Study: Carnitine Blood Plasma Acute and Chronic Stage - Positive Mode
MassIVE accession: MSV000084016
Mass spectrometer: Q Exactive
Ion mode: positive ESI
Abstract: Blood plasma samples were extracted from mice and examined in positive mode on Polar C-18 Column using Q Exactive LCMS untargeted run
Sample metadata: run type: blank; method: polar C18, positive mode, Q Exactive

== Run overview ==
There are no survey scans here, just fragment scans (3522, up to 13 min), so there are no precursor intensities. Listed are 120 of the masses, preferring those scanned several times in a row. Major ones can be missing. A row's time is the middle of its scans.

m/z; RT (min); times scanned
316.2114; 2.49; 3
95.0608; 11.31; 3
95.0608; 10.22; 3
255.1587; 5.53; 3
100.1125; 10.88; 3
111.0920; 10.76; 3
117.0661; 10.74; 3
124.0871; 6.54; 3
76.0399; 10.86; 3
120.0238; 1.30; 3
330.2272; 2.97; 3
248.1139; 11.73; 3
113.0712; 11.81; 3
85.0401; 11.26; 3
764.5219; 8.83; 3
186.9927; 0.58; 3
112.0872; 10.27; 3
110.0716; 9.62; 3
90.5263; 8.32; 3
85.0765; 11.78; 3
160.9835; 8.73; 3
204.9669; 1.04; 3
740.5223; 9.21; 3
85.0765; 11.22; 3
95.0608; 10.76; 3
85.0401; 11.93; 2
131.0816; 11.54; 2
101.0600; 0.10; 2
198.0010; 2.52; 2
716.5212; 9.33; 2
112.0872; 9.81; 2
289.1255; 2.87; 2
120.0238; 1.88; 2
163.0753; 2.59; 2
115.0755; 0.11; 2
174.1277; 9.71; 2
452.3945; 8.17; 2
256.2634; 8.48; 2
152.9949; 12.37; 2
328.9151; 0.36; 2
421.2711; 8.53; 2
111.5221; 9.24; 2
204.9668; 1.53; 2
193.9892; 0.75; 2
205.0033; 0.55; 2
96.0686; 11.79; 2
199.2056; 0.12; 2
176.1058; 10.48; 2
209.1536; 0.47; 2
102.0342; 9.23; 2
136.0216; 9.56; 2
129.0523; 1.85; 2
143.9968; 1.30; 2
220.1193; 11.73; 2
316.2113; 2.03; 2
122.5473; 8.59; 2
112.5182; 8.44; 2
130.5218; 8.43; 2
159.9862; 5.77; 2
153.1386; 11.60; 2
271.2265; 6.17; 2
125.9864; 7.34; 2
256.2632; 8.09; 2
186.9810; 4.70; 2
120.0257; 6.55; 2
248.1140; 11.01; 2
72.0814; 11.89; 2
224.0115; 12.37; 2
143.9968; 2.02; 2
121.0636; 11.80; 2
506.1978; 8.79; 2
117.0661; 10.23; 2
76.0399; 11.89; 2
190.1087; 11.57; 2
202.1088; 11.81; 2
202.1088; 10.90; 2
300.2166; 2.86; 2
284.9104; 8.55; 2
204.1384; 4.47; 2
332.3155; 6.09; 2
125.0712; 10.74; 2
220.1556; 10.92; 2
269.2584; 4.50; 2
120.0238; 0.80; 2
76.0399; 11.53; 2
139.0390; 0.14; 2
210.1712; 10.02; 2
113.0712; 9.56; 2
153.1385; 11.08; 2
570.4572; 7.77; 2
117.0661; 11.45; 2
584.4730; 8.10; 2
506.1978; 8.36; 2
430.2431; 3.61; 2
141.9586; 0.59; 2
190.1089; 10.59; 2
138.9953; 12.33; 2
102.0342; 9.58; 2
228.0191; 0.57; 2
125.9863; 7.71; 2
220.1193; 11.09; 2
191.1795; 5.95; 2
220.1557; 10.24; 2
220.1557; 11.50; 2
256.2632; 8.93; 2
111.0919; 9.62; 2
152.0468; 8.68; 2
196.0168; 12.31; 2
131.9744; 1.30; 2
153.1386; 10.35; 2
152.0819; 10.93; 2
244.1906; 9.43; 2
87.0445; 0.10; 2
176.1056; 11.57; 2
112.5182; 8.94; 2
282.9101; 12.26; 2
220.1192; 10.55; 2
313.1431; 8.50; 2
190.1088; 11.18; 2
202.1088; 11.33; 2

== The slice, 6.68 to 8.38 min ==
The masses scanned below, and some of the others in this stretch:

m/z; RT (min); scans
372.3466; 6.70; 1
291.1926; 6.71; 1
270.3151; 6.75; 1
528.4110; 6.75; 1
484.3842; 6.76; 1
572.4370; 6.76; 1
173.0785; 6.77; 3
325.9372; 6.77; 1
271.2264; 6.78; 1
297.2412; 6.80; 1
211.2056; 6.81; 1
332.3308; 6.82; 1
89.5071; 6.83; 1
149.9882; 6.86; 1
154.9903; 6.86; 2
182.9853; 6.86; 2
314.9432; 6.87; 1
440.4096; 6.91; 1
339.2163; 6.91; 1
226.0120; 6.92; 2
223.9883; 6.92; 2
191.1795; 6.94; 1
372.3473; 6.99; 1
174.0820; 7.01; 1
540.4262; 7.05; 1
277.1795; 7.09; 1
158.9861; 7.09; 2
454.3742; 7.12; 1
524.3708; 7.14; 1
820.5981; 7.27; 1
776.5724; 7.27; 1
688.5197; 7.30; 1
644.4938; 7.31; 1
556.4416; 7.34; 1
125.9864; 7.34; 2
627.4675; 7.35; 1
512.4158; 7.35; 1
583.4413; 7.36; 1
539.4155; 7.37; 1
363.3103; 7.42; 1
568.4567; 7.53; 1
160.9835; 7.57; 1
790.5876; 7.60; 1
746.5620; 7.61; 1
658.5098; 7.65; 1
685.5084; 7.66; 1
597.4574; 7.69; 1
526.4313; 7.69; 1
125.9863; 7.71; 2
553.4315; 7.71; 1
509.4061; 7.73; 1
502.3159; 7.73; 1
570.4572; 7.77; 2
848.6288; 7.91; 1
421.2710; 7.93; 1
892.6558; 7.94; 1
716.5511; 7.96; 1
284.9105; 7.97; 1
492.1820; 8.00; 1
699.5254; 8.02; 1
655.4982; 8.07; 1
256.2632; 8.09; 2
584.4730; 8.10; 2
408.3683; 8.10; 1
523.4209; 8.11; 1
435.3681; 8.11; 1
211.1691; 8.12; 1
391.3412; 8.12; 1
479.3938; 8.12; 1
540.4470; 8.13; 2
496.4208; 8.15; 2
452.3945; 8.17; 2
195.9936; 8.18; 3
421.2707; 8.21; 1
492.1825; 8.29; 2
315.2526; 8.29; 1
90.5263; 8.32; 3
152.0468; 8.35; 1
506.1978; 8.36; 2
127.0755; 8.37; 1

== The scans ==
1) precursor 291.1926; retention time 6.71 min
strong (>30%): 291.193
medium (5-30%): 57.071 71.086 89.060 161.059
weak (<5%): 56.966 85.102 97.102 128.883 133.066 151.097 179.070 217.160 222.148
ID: Tentative composition C16H28NaO3+. Another ion of the same compound would help confirm this.
Peak formulas, by exact mass: 291.193: C16H28NaO3+ (precursor) | 217.160: C15H21O+ | 133.066: C9H9O+ | 97.102: C7H13+ | 85.102: C6H13+ | 71.086: C5H11+ | 57.071: C4H9+

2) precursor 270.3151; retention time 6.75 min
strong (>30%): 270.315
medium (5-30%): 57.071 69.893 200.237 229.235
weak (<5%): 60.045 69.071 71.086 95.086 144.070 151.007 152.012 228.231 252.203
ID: Ion formula C18H40N+; adduct and structure open.

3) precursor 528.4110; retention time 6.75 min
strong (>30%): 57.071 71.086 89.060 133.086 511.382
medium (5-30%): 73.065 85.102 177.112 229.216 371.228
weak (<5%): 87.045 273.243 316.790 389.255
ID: [M+NH4]+ of C26H54O9; probably CCCCCCCCCCOCCOCCOCCOCCOCCOCCOCCOCCO or a near isomer. Likely class: Organooxygen compounds.
Peak formulas, by exact mass: 371.228: C16H35O9+ | 273.243: C16H33O3+ | 229.216: C14H29O2+ | 177.112: C8H17O4+ | 133.086: C6H13O3+ | 89.060: C4H9O2+ | 85.102: C6H13+ | 73.065: C4H9O+ | 71.086: C5H11+ | 57.071: C4H9+

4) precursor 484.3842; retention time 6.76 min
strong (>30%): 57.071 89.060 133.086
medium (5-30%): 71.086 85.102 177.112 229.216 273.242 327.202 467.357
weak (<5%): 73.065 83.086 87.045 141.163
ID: [M+NH4]+ of C24H50O8; a weak lead is CCCCCCCCCCOCCOCCOCCOCCOCCOCCOCCO or something close to it.
Peak formulas, by exact mass: 467.357: C24H51O8+ (loss of NH3) | 327.202: C14H31O8+ | 229.216: C14H29O2+ | 177.112: C8H17O4+ | 133.086: C6H13O3+ | 89.060: C4H9O2+ | 85.102: C6H13+ | 73.065: C4H9O+ | 71.086: C5H11+ | 57.071: C4H9+

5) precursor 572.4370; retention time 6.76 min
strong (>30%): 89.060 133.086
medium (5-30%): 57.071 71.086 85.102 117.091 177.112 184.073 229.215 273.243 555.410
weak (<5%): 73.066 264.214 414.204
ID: [M+NH4]+ of C28H58O10; a weak lead is CCCCCCCCCCOCCOCCOCCOCCOCCOCCOCCOCCOCCO or something close to it.
Peak formulas, by exact mass: 555.410: C28H59O10+ (loss of NH3) | 273.243: C16H33O3+ | 177.112: C8H17O4+ | 133.086: C6H13O3+ | 117.091: C6H13O2+ | 89.060: C4H9O2+ | 85.102: C6H13+ | 73.066: C4H9O+ | 71.086: C5H11+ | 57.071: C4H9+

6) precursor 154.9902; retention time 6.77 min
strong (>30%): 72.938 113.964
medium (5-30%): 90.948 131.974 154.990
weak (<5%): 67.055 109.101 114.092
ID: Likely inorganic or metal-containing ion.

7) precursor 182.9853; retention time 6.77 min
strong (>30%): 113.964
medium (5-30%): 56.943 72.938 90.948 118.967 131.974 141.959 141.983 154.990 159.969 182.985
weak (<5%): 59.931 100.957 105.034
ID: Likely inorganic or metal-containing ion.

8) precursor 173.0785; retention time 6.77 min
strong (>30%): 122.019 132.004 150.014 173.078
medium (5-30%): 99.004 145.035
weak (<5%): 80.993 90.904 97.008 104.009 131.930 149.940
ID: Ion formula C6H14NaO4+; adduct and structure open. Another ion of the same compound would help confirm this. Some main peaks are unassigned, so the spectrum may be mixed.

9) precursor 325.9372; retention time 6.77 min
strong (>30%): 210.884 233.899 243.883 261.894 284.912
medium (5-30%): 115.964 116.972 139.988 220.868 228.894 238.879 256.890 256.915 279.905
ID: Likely inorganic or metal-containing ion.

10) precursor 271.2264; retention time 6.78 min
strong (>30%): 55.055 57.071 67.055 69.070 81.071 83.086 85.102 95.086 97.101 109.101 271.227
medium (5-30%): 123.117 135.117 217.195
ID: Ion formula C16H31O3+; adduct and structure open. A better scan would help confirm this.
Peak formulas, by exact mass: 271.227: C16H31O3+ (precursor) | 217.195: C16H25+ (loss of 3 H2O) | 135.117: C10H15+ | 123.117: C9H15+ | 109.101: C8H13+ | 97.101: C7H13+ | 95.086: C7H11+ | 85.102: C6H13+ | 83.086: C6H11+ | 81.071: C6H9+ | 69.070: C5H9+ | 67.055: C5H7+ | 57.071: C4H9+ | 55.055: C4H7+

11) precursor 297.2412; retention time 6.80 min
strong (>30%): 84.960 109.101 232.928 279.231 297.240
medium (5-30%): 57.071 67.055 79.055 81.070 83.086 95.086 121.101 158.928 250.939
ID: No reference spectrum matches. No formula scored well. Losses from the precursor: H2O to 279.231. By mass alone: 121.101 C9H13+, 109.101 C8H13+, 95.086 C7H11+, 83.086 C6H11+, 81.070 C6H9+, 79.055 C6H7+, 67.055 C5H7+, 57.071 C4H9+.

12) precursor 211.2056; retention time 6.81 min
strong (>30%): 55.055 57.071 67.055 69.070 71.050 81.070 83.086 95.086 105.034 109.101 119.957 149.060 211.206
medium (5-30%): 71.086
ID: Ion formula C14H27O+; adduct and structure open.
Peak formulas, by exact mass: 211.206: C14H27O+ (precursor) | 109.101: C8H13+ | 95.086: C7H11+ | 83.086: C6H11+ | 81.070: C6H9+ | 71.086: C5H11+ | 71.050: C4H7O+ | 69.070: C5H9+ | 67.055: C5H7+ | 57.071: C4H9+ | 55.055: C4H7+

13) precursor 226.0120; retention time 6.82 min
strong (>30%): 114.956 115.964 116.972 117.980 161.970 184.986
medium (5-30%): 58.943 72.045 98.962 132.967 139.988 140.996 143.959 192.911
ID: Likely inorganic or metal-containing ion.

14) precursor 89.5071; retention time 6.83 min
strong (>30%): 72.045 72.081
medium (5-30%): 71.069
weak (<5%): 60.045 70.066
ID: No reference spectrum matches. No formula scored well.

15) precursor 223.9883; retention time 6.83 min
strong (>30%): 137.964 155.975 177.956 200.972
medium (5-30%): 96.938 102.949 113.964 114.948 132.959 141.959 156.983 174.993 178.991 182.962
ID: Likely inorganic or metal-containing ion.

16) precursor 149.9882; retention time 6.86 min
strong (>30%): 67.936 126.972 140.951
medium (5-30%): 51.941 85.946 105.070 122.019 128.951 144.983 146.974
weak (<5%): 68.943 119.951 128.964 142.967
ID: Likely inorganic or metal-containing ion.

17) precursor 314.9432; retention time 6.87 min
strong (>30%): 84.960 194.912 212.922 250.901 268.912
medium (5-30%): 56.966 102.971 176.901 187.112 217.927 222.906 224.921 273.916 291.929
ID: Likely inorganic or metal-containing ion.

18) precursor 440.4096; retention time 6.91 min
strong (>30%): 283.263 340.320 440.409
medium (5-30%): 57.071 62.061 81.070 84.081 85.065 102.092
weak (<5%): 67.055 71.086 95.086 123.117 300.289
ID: C27H54NO3+; most likely C27H53NO3 as [M+H]+. No structure assigned. Likely class: Fatty Acyls.
Peak formulas, by exact mass: 440.409: C27H54NO3+ (precursor) | 340.320: C21H42NO2+ | 283.263: C18H35O2+ | 123.117: C9H15+ | 102.092: C5H12NO+ | 95.086: C7H11+ | 85.065: C5H9O+ | 84.081: C5H10N+ | 81.070: C6H9+ | 71.086: C5H11+ | 67.055: C5H7+ | 62.061: C2H8NO+ | 57.071: C4H9+
Possible structures for C27H53NO3 [M+H]+ (probability): CCCCCCCCCCCCCCCC(=O)OCCN1C(C)(C)CC(O)CC1(C)C (in silico) 0.20 | not listed 0.80

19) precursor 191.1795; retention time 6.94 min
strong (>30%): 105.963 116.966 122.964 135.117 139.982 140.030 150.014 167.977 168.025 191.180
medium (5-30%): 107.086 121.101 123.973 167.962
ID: Tentative composition C14H23+. Some main peaks are unassigned, so the spectrum may be mixed.

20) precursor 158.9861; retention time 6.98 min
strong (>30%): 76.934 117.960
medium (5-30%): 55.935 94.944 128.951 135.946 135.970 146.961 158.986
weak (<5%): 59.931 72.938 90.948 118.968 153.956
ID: Likely inorganic or metal-containing ion.

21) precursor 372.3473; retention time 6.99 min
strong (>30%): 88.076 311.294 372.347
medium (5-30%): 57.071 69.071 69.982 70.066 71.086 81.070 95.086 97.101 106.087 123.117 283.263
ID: C22H46NO3+; most likely C22H45NO3 as [M+H]+. No structure assigned.
Peak formulas, by exact mass: 372.347: C22H46NO3+ (precursor) | 283.263: C18H35O2+ (loss of C4H11NO) | 123.117: C9H15+ | 106.087: C4H12NO2+ | 97.101: C7H13+ | 95.086: C7H11+ | 88.076: C4H10NO+ | 81.070: C6H9+ | 71.086: C5H11+ | 70.066: C4H8N+ | 69.071: C5H9+ | 57.071: C4H9+

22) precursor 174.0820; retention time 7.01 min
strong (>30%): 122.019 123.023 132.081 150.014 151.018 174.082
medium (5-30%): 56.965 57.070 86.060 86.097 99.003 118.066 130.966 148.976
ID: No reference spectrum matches. No formula scored well.

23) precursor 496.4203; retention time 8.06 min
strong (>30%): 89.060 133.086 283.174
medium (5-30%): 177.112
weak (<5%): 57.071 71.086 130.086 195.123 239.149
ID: C26H58NO7+; most likely C26H54O7 as [M+NH4]+. No structure assigned.
Peak formulas, by exact mass: 195.123: C8H19O5+

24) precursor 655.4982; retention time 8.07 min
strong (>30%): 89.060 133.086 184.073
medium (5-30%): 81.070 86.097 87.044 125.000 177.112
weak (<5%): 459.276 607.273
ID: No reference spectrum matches. No formula scored well. By mass alone: 133.086 C6H13O3+, 89.060 C4H9O2+, 87.044 C4H7O2+, 86.097 C5H12N+, 81.070 C6H9+. Possible markers: 133.086 (polyethylene glycol unit), 89.060 (polyethylene glycol unit).

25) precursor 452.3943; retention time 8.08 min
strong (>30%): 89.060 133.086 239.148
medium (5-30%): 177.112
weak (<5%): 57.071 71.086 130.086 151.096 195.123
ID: [M+NH4]+ of C24H50O6; probably CCCCCCCCCCCCCCOCCOCCOCCOCCOCCO or a near isomer.
Peak formulas, by exact mass: 239.148: C10H23O6+ | 151.096: C6H15O4+ | 57.071: C4H9+

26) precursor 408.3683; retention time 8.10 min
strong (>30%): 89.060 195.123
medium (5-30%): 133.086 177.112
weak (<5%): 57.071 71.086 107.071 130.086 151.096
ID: [M+NH4]+ of C22H46O5; a weak lead is 2-[2-[2-(2-tetradecoxyethoxy)ethoxy]ethoxy]ethanol, CCCCCCCCCCCCCCOCCOCCOCCOCCO or something close to it.
Peak formulas, by exact mass: 195.123: C8H19O5+ | 151.096: C6H15O4+ | 107.071: C4H11O3+ | 57.071: C4H9+

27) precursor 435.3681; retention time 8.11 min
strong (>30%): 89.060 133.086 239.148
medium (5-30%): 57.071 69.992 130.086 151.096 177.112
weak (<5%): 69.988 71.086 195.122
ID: Comes out with scan 25, and together they fit one molecule, C24H50O6, as [M+NH4]+ there and [M+H]+ here. [M+H]+ of C24H50O6; a weak lead is CCCCCCCCCCCCCCOCCOCCOCCOCCOCCO or something close to it.
Peak formulas, by exact mass: 239.148: C10H23O6+ | 151.096: C6H15O4+ | 57.071: C4H9+

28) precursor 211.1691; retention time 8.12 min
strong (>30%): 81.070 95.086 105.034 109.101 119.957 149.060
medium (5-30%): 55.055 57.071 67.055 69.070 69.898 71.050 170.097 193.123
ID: Ion formula C13H23O2+; adduct and structure open.
Peak formulas, by exact mass: 109.101: C8H13+ | 95.086: C7H11+ | 81.070: C6H9+ | 71.050: C4H7O+ | 69.070: C5H9+ | 67.055: C5H7+ | 57.071: C4H9+ | 55.055: C4H7+

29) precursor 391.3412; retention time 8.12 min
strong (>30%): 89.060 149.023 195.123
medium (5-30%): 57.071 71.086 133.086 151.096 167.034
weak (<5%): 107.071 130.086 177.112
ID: Comes out with scan 26, and the two masses fit one molecule, C22H46O5, as [M+NH4]+ there and [M+H]+ here. The ion is then C22H47O5+.
Peak formulas, by exact mass: 195.123: C8H19O5+ | 151.096: C6H15O4+ | 107.071: C4H11O3+ | 71.086: C5H11+ | 57.071: C4H9+

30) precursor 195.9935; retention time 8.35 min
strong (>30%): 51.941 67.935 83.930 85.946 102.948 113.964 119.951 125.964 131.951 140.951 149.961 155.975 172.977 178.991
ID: Likely inorganic or metal-containing ion.

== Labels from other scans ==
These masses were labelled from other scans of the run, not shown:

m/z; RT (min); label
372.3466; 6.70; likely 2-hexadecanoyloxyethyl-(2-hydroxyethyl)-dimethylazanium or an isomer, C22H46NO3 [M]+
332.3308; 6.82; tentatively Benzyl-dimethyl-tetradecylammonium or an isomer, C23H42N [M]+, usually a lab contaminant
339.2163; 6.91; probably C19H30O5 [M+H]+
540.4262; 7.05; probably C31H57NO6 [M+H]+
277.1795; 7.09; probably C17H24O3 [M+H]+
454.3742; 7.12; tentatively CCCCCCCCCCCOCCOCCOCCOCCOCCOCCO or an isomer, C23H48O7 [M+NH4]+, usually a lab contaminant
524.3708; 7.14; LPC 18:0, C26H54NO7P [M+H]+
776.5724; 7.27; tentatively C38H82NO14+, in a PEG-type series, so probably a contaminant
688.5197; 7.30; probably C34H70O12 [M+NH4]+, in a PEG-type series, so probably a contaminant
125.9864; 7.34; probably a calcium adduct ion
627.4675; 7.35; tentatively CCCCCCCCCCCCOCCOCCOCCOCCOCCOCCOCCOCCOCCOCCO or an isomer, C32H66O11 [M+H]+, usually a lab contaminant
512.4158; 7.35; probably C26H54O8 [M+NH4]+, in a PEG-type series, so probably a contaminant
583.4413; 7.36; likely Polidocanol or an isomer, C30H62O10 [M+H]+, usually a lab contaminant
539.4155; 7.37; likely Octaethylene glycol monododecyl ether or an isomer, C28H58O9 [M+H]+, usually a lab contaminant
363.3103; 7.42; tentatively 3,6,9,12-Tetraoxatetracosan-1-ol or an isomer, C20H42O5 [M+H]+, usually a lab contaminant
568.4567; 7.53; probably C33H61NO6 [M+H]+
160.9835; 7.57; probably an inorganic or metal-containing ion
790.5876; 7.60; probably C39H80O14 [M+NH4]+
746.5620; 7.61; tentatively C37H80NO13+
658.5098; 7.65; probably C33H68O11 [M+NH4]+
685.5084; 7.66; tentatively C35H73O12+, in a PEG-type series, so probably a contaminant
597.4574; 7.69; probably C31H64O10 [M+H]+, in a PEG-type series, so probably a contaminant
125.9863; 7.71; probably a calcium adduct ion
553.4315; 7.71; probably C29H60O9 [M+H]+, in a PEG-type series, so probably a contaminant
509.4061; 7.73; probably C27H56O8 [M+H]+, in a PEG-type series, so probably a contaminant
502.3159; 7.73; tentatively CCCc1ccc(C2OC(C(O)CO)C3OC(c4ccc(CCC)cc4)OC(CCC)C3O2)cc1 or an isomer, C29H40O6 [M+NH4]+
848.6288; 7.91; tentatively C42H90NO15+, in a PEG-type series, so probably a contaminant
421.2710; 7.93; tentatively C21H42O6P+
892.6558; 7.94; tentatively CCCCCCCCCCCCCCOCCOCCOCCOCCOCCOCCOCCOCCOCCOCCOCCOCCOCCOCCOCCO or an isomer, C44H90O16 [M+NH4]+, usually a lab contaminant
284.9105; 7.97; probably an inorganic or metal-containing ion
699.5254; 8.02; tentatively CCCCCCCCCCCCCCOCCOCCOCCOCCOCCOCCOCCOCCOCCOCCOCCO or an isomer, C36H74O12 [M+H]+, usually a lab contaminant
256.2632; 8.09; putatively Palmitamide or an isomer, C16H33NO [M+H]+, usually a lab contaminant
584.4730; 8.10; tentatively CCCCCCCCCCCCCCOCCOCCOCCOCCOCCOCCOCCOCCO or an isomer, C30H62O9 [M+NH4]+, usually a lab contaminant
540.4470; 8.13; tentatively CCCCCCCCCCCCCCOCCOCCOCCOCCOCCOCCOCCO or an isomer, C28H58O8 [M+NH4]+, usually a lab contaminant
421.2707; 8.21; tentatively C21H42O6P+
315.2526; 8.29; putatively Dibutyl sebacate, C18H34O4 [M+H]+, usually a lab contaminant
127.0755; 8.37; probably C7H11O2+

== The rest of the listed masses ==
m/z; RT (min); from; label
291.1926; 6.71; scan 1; tentatively C16H28NaO3+
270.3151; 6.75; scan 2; probably C18H40N+
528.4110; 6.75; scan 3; likely CCCCCCCCCCOCCOCCOCCOCCOCCOCCOCCOCCO or an isomer, C26H54O9 [M+NH4]+, usually a lab contaminant
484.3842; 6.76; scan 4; tentatively CCCCCCCCCCOCCOCCOCCOCCOCCOCCOCCO or an isomer, C24H50O8 [M+NH4]+, usually a lab contaminant
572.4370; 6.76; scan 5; tentatively CCCCCCCCCCOCCOCCOCCOCCOCCOCCOCCOCCOCCO or an isomer, C28H58O10 [M+NH4]+, usually a lab contaminant
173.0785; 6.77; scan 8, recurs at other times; probably C6H14NaO4+ (the spectrum may be mixed) (perhaps background, or a peak's tail)
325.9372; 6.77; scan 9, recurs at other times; probably an inorganic or metal-containing ion (perhaps background, or a peak's tail)
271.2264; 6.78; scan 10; probably C16H31O3+
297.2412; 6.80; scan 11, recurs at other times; unknown (perhaps background, or a peak's tail)
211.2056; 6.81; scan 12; C14H27O+
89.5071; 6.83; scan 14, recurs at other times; unknown (perhaps background, or a peak's tail)
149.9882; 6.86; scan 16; probably an inorganic or metal-containing ion
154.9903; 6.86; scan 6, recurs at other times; probably an inorganic or metal-containing ion (perhaps background, or a peak's tail)
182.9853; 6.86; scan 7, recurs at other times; probably an inorganic or metal-containing ion (perhaps background, or a peak's tail)
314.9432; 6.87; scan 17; probably an inorganic or metal-containing ion
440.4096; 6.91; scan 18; probably C27H53NO3 [M+H]+
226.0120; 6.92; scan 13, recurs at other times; probably an inorganic or metal-containing ion (perhaps background, or a peak's tail)
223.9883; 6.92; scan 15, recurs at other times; probably an inorganic or metal-containing ion (perhaps background, or a peak's tail)
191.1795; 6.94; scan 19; tentatively C14H23+ (the spectrum may be mixed)
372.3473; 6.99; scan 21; probably C22H45NO3 [M+H]+
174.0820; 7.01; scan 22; unknown
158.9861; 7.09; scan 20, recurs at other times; probably an inorganic or metal-containing ion (perhaps background, or a peak's tail)
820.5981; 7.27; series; likely an ethoxylated polymer, one of a series with steps of C2H4O
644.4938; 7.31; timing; probably [M+NH4]+ of the molecule that gives 627.4675 (tentatively CCCCCCCCCCCCOCCOCCOCCOCCOCCOCCOCCOCCOCCOCCO or an isomer), usually a lab contaminant
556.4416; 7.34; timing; probably [M+NH4]+ of the molecule that gives 539.4155 (likely Octaethylene glycol monododecyl ether or an isomer), usually a lab contaminant
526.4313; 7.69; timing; probably [M+NH4]+ of the molecule that gives 509.4061 (C27H56O8), in a PEG-type series, so probably a contaminant
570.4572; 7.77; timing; probably [M+NH4]+ of the molecule that gives 553.4315 (C29H60O9), in a PEG-type series, so probably a contaminant
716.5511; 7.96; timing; probably [M+NH4]+ of the molecule that gives 699.5254 (C36H74O12), usually a lab contaminant
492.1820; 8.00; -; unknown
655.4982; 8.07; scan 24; unknown
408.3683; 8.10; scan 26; tentatively 2-[2-[2-(2-tetradecoxyethoxy)ethoxy]ethoxy]ethanol or an isomer, C22H46O5 [M+NH4]+, usually a lab contaminant
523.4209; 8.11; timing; probably [M+H]+ of the molecule that gives 540.4470 (tentatively CCCCCCCCCCCCCCOCCOCCOCCOCCOCCOCCOCCO or an isomer), usually a lab contaminant
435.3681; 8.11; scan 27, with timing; probably [M+H]+ of the molecule that gives 452.3945 (likely CCCCCCCCCCCCCCOCCOCCOCCOCCOCCO or an isomer), usually a lab contaminant
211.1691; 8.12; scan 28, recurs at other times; C13H23O2+ (perhaps background, or a peak's tail)
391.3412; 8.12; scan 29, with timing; probably [M+H]+ of the molecule that gives 408.3683 (C22H46O5), usually a lab contaminant
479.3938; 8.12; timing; probably [M+H]+ of the molecule that gives 496.4208 (C26H54O7), in a PEG-type series, so probably a contaminant
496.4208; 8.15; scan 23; probably C26H54O7 [M+NH4]+, in a PEG-type series, so probably a contaminant
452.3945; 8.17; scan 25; likely CCCCCCCCCCCCCCOCCOCCOCCOCCOCCO or an isomer, C24H50O6 [M+NH4]+, usually a lab contaminant
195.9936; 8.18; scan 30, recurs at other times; probably an inorganic or metal-containing ion (perhaps background, or a peak's tail)
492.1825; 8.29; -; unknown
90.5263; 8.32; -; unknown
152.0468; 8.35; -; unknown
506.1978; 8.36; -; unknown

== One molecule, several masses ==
- At 7.35 min, 2 masses probably come from one molecule, tentatively CCCCCCCCCCCCOCCOCCOCCOCCOCCOCCOCCOCCOCCOCCO or an isomer (C32H66O11), usually a lab contaminant: 627.4675 [M+H]+ and 644.4938 [M+NH4]+.
- At 7.37 min, 2 masses probably come from one molecule, likely Octaethylene glycol monododecyl ether or an isomer (C28H58O9), usually a lab contaminant: 539.4155 [M+H]+ and 556.4416 [M+NH4]+.
- At 7.71 min, 2 masses probably come from one molecule, C29H60O9, in a PEG-type series, so probably a contaminant: 553.4315 [M+H]+ and 570.4572 [M+NH4]+.
- At 7.73 min, 2 masses probably come from one molecule, C27H56O8, in a PEG-type series, so probably a contaminant: 509.4061 [M+H]+ and 526.4313 [M+NH4]+.
- At 8.02 min, 2 masses probably come from one molecule, tentatively CCCCCCCCCCCCCCOCCOCCOCCOCCOCCOCCOCCOCCOCCOCCOCCO or an isomer (C36H74O12), usually a lab contaminant: 699.5254 [M+H]+ and 716.5511 [M+NH4]+.
- At 8.10 min, 2 masses probably come from one molecule, tentatively 2-[2-[2-(2-tetradecoxyethoxy)ethoxy]ethoxy]ethanol or an isomer (C22H46O5), usually a lab contaminant: 408.3683 [M+NH4]+ and 391.3412 [M+H]+.
- At 8.13 min, 2 masses probably come from one molecule, tentatively CCCCCCCCCCCCCCOCCOCCOCCOCCOCCOCCOCCO or an isomer (C28H58O8), usually a lab contaminant: 540.4470 [M+NH4]+ and 523.4209 [M+H]+.
- At 8.15 min, 2 masses probably come from one molecule, C26H54O7, in a PEG-type series, so probably a contaminant: 496.4208 [M+NH4]+ and 479.3938 [M+H]+.
- At 8.17 min, 2 masses probably come from one molecule, likely CCCCCCCCCCCCCCOCCOCCOCCOCCOCCO or an isomer (C24H50O6), usually a lab contaminant: 452.3945 [M+NH4]+ and 435.3681 [M+H]+.